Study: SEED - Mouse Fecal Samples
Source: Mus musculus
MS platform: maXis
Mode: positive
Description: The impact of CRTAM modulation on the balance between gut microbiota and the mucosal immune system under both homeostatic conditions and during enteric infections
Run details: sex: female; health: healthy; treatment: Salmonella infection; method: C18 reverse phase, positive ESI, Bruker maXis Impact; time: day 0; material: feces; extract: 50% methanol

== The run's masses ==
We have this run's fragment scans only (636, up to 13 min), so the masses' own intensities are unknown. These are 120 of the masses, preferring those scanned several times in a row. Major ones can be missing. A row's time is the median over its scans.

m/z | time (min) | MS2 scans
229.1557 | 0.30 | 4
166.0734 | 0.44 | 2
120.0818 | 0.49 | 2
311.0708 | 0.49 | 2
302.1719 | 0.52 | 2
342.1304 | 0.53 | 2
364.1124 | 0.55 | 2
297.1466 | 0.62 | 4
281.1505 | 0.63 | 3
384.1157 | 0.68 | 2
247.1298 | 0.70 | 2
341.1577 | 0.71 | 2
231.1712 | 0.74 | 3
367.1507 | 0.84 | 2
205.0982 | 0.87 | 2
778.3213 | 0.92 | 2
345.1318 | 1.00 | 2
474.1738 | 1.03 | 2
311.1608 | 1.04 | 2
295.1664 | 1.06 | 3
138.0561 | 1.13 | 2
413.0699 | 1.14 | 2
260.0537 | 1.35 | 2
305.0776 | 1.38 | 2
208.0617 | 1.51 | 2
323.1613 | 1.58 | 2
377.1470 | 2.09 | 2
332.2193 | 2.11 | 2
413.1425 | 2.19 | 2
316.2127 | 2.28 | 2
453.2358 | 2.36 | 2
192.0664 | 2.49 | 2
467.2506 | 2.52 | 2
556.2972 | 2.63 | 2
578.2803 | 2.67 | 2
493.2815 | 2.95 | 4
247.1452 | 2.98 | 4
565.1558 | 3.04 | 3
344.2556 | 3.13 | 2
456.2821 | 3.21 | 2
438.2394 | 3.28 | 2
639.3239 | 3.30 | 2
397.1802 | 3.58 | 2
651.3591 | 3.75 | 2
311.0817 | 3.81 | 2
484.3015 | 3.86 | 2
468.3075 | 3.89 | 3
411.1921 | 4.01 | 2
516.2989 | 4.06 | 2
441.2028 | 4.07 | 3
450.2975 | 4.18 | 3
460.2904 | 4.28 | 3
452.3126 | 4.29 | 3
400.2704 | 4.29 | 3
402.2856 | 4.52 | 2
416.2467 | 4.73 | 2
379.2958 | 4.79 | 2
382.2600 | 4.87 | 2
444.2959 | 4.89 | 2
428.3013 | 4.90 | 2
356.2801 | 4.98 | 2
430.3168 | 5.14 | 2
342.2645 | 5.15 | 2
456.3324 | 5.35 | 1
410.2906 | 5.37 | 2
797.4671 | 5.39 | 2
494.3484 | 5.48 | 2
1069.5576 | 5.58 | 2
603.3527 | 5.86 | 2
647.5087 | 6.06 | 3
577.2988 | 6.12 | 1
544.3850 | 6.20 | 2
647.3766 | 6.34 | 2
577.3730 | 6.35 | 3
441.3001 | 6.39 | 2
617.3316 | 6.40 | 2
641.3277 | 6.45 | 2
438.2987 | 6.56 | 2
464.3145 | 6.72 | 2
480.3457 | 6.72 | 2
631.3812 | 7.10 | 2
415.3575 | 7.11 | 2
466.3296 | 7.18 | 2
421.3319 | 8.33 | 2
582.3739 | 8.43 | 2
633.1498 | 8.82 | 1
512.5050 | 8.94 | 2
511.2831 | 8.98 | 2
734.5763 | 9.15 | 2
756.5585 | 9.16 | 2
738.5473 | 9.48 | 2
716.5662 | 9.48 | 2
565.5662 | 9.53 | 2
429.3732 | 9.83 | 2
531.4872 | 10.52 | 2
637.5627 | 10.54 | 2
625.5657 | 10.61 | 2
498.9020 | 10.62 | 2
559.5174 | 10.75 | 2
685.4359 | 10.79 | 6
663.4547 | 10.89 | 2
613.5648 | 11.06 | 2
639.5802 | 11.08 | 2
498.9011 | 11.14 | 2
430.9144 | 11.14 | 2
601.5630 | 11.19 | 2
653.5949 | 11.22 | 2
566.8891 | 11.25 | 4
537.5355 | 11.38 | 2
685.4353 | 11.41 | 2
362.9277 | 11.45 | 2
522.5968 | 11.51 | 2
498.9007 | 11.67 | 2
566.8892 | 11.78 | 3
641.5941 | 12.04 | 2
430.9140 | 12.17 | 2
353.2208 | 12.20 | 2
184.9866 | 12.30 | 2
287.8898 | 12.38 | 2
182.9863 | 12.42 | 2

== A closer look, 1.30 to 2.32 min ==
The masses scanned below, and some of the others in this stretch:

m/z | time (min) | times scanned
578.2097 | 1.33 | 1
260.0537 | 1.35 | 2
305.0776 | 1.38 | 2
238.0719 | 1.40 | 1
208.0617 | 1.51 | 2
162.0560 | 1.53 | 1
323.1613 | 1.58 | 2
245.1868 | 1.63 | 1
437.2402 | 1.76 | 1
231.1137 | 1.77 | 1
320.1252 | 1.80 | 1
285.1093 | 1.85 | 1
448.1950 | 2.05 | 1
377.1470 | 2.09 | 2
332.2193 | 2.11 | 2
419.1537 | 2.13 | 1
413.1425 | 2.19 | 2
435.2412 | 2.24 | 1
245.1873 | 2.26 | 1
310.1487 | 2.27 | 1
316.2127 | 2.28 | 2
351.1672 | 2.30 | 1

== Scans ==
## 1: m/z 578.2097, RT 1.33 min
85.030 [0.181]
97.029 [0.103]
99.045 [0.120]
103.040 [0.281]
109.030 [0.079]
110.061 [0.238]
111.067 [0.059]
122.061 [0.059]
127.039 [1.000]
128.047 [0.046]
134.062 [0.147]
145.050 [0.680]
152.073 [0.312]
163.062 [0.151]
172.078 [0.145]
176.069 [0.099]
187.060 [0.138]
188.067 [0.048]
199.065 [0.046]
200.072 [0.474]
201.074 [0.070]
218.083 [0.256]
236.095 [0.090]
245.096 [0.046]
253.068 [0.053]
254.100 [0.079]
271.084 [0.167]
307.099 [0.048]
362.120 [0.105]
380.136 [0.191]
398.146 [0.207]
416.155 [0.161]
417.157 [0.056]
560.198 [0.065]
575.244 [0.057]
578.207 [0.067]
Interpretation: Precursor loses C6H10O5 to 416.155, C6H12O6 to 398.146. Ion C24H36NO15+, likely [M+H]+ of C24H35NO15; structure open. Class: Saccharolipids.

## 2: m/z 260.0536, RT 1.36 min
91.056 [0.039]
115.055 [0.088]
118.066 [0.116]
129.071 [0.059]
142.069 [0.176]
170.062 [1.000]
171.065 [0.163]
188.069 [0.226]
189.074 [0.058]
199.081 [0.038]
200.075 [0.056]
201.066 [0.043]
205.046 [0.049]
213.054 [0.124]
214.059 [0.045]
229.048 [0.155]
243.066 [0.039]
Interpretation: Ion C11H11NNaO5+, likely [M+Na]+ of C11H11NO5; structure open. This ion alone may not settle the call.

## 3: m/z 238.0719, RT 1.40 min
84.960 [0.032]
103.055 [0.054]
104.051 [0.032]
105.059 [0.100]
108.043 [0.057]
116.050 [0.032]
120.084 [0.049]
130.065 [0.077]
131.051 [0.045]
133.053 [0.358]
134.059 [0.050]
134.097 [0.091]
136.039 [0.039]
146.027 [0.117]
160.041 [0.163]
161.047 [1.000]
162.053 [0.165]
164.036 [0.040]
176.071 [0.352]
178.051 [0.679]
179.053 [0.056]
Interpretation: Comes out with scan 2, and together they fit one molecule, C11H11NO5, as [M+Na]+ there and [M+H]+ here. The ion is then C11H12NO5+.

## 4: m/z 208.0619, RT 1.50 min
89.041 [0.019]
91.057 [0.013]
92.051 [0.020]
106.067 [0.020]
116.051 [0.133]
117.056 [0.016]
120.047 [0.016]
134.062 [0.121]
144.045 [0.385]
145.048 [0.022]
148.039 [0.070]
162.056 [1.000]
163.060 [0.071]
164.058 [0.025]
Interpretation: Assigned product ions: 162.056 C9H8NO2+, 148.039 C8H6NO2+, 144.045 C9H6NO+, 134.062 C8H8NO+. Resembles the [M+H]+ spectrum of 2-oxo-1,2,3,4-tetrahydroquinoline-4-carboxylic acid (O=C1CC(C(=O)O)c2ccccc2N1, m/z 192.0655); the precursor differs by +O. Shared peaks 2, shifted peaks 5. Likely C10H9NO4, observed as [M+H]+. Suggests an extra oxygen (hydroxylated or oxidized form). The formula is firmer than the structure.

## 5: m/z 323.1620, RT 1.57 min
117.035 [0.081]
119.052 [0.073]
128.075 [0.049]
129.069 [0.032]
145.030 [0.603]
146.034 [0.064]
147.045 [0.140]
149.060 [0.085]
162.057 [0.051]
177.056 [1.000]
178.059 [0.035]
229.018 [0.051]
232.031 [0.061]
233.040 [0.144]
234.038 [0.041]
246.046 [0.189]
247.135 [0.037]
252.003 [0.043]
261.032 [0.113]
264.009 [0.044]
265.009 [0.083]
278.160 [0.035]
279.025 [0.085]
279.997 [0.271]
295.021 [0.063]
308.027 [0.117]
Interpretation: Peaks explained: 177.056 C10H9O3+, 162.057 C9H8NO2+, 149.060 C9H9O2+, 147.045 C9H7O2+, 145.030 C9H5O2+, 117.035 C8H5O+. Ion C16H23N2O5+, likely [M+H]+ of C16H22N2O5; structure open.

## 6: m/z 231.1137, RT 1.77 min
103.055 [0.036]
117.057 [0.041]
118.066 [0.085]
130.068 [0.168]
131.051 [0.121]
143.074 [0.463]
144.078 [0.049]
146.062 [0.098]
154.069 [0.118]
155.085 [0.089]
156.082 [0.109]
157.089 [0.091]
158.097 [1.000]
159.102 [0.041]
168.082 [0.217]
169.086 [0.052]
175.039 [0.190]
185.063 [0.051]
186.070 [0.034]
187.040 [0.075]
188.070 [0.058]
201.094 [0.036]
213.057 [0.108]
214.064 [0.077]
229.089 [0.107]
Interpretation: Assigned ions: 188.070 C11H10NO2+, 168.082 C12H10N+, 158.097 C11H12N+, 156.082 C11H10N+, 146.062 C9H8NO+, 118.066 C8H8N+. C13H14N2O2, [M+H]+: Tetrahydroharman-3-carboxylic acid or an isomer (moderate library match). CC1NC(C(=O)O)Cc2c1[nH]c1ccccc21

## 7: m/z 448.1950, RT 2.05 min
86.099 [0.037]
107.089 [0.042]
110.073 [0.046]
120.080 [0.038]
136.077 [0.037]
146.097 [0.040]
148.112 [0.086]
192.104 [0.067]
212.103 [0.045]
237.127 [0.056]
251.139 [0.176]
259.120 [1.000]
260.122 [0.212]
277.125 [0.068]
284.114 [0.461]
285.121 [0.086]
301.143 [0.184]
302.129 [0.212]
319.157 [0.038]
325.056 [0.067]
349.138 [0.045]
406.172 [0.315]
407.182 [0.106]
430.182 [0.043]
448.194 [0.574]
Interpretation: Tentatively NC1=NC2NCC(CNc3ccc(C(=O)NC(CCC(=O)O)C(=O)O)cc3)NC2C(=O)N1 (C19H25N7O6, [M+H]+).
Ranked candidates for C19H25N7O6 [M+H]+: NC1=NC2NCC(CNc3ccc(C(=O)NC(CCC(=O)O)C(=O)O)cc3)NC2C(=O)N1 (0.57) | not listed (0.43)

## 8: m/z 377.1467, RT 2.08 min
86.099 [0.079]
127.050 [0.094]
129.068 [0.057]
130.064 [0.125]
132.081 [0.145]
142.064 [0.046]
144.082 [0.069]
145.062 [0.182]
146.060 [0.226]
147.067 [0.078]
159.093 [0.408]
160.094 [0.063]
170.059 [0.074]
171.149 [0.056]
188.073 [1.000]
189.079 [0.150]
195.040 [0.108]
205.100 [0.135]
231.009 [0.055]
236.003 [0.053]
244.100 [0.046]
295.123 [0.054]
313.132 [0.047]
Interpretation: [M+H]+ of C17H20N4O6; probably NC(CC(=O)O)C(=O)NCC(=O)NC(Cc1c[nH]c2ccccc12)C(=O)O or a near isomer.

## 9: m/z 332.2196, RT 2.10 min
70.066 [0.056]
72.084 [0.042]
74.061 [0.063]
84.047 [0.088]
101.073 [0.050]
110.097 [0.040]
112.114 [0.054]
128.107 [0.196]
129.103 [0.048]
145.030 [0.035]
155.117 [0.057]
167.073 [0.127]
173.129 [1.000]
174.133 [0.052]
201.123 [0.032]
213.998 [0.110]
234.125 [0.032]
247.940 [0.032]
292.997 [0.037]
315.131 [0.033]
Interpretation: Assigned ions: 173.129 C8H17N2O2+, 167.073 C9H11O3+, 128.107 C7H14NO+, 74.061 C3H8NO+. Ion C15H30N3O5+, likely [M+H]+ of C15H29N3O5; structure open.

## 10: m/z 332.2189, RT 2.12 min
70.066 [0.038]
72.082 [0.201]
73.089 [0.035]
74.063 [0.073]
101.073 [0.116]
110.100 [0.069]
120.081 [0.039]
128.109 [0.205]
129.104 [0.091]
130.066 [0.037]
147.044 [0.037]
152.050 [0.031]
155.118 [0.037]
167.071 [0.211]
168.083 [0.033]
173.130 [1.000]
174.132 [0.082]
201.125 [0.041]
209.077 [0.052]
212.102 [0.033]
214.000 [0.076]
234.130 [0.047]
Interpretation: Assigned product ions: 173.130 C8H17N2O2+, 167.071 C9H11O3+. Ion C15H30N3O5+, likely [M+H]+ of C15H29N3O5; structure open.
Ranked candidates for C15H29N3O5 [M+H]+: Thr-Val-Leu, CC(C)CC(NC(=O)C(NC(=O)C(N)C(C)O)C(C)C)C(=O)O (0.21) | Thr-Val-Ile, CCC(C)C(NC(=O)C(NC(=O)C(N)C(C)O)C(C)C)C(=O)O (0.09) | not listed (0.70)

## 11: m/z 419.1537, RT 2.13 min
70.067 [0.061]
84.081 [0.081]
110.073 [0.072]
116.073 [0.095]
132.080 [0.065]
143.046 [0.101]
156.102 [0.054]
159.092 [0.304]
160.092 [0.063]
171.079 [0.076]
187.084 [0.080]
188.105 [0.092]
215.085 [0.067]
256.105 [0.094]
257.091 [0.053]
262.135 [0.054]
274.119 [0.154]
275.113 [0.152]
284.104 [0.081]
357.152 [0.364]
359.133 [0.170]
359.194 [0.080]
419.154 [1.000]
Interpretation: Precursor loses C2H4O2 to 359.133. Small ions: 84.081 C5H10N+, 70.067 C4H8N+. Commonly read as 84.081 (lysine or pipecolate immonium), 70.067 (proline immonium), though other structures fit.

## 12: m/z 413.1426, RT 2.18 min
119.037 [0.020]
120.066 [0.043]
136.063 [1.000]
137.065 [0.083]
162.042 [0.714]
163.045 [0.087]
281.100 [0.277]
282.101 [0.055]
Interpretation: Fragments: 162.042 C6H4N5O+, 120.066 C4H10NO3+, 119.037 C5H3N4+. Neutral formula C15H20N6O8 ([M+H]+); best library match N6-Threonylcarbamoyladenosine, SMILES CC(O)C(NC(=O)Nc1ncnc2c1ncn2C1OC(CO)C(O)C1O)C(=O)O.

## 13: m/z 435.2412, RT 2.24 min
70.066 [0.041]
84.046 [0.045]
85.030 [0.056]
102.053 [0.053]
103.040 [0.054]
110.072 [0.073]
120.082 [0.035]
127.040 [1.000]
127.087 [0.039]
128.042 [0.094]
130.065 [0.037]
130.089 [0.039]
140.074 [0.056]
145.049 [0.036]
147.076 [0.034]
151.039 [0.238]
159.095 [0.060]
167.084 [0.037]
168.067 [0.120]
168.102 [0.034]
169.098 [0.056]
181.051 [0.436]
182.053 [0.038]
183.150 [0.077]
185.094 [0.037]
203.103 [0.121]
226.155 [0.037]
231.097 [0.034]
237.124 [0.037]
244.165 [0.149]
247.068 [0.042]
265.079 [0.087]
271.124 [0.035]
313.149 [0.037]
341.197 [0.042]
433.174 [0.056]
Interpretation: Small ions: 103.040 C4H7O3+, 85.030 C4H5O2+.

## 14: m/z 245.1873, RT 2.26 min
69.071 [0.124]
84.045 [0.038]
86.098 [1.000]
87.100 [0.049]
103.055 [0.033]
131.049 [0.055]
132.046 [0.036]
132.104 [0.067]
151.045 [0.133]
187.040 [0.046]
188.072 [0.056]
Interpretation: Ion C12H25N2O3+, likely [M+H]+ of C12H24N2O3; structure open.
Ranked candidates for C12H24N2O3 [M+H]+: Isoleucylisoleucine, CCC(C)C(N)C(=O)NC(C(=O)O)C(C)CC (0.06) | Leucylleucine, CC(C)CC(N)C(=O)NC(CC(C)C)C(=O)O (0.05) | H-Leu-Ile-OH, CCC(C)C(NC(=O)C(N)CC(C)C)C(=O)O (0.05) | H-Ile-Leu-OH, CCC(C)C(N)C(=O)NC(CC(C)C)C(=O)O (0.04) | not listed (0.80)

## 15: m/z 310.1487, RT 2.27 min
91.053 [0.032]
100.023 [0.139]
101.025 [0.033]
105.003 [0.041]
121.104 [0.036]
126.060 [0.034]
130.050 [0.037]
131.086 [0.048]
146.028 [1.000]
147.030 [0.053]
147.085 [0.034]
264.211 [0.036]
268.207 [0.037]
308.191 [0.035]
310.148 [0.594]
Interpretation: Fragments: 146.028 C5H8NO2S+, 131.086 C10H11+, 100.023 C4H6NS+. Tentative composition C16H24NO3S+.
Ranked candidates for C16H23NO3S [M+H]+: CCC(C)(C)c1ccc(OCC2NC(C(=O)O)CS2)cc1 (0.09) | Cc1ccc(C(C)(C)C)c(OCC2NC(C(=O)O)CS2)c1 (0.08) | not listed (0.83)

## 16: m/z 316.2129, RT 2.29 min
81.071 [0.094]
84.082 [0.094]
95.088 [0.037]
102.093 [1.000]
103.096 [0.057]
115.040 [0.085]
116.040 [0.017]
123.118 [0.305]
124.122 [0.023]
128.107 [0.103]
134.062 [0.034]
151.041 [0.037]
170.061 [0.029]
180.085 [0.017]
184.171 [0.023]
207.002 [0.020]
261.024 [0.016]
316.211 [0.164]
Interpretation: Fragment formulas: 128.107 C7H14NO+, 123.118 C9H15+, 102.093 C5H12NO+. Ion C16H30NO5+, likely [M+H]+ of C16H29NO5; structure open.
Ranked candidates for C16H29NO5 [M+H]+: COC(=O)CCC(=O)OCCN1C(C)(C)CC(O)CC1(C)C (0.11) | CC1(C)CC(OC(=O)CCCC(=O)O)CC(C)(C)N1CCO (in silico) (0.03) | COC(=O)CCC(=O)OC1CC(C)(C)N(CCO)C(C)(C)C1 (in silico) (0.03) | not listed (0.83)

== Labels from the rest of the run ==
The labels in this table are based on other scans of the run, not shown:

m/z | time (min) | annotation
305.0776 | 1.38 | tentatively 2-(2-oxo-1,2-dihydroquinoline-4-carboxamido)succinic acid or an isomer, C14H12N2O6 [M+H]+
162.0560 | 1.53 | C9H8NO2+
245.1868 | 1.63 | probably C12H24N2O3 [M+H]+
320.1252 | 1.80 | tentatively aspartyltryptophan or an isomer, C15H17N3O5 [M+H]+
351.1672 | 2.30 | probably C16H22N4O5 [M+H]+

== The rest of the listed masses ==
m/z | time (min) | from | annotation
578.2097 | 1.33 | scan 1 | probably C24H35NO15 [M+H]+
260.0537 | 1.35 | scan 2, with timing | probably [M+Na]+ of the molecule that gives 238.0719 (C11H11NO5)
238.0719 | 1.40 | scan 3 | probably C11H11NO5 [M+H]+
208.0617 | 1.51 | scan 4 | probably C10H9NO4 [M+H]+
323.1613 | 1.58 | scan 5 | probably C16H22N2O5 [M+H]+
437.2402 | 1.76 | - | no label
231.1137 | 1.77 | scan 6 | tentatively Tetrahydroharman-3-carboxylic acid or an isomer, C13H14N2O2 [M+H]+
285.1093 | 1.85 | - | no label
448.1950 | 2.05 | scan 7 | tentatively NC1=NC2NCC(CNc3ccc(C(=O)NC(CCC(=O)O)C(=O)O)cc3)NC2C(=O)N1, C19H25N7O6 [M+H]+
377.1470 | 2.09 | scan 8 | likely NC(CC(=O)O)C(=O)NCC(=O)NC(Cc1c[nH]c2ccccc12)C(=O)O or an isomer, C17H20N4O6 [M+H]+
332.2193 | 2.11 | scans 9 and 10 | probably C15H29N3O5 [M+H]+
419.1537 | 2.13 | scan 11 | no label
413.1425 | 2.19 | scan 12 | putatively N6-Threonylcarbamoyladenosine, C15H20N6O8 [M+H]+
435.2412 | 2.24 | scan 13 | no label
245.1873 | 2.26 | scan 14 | probably C12H24N2O3 [M+H]+
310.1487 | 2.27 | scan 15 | tentatively C16H24NO3S+
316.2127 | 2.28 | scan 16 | probably C16H29NO5 [M+H]+

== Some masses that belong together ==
- At 1.40 min, 2 masses probably come from one molecule, C11H11NO5: 238.0719 [M+H]+ and 260.0537 [M+Na]+.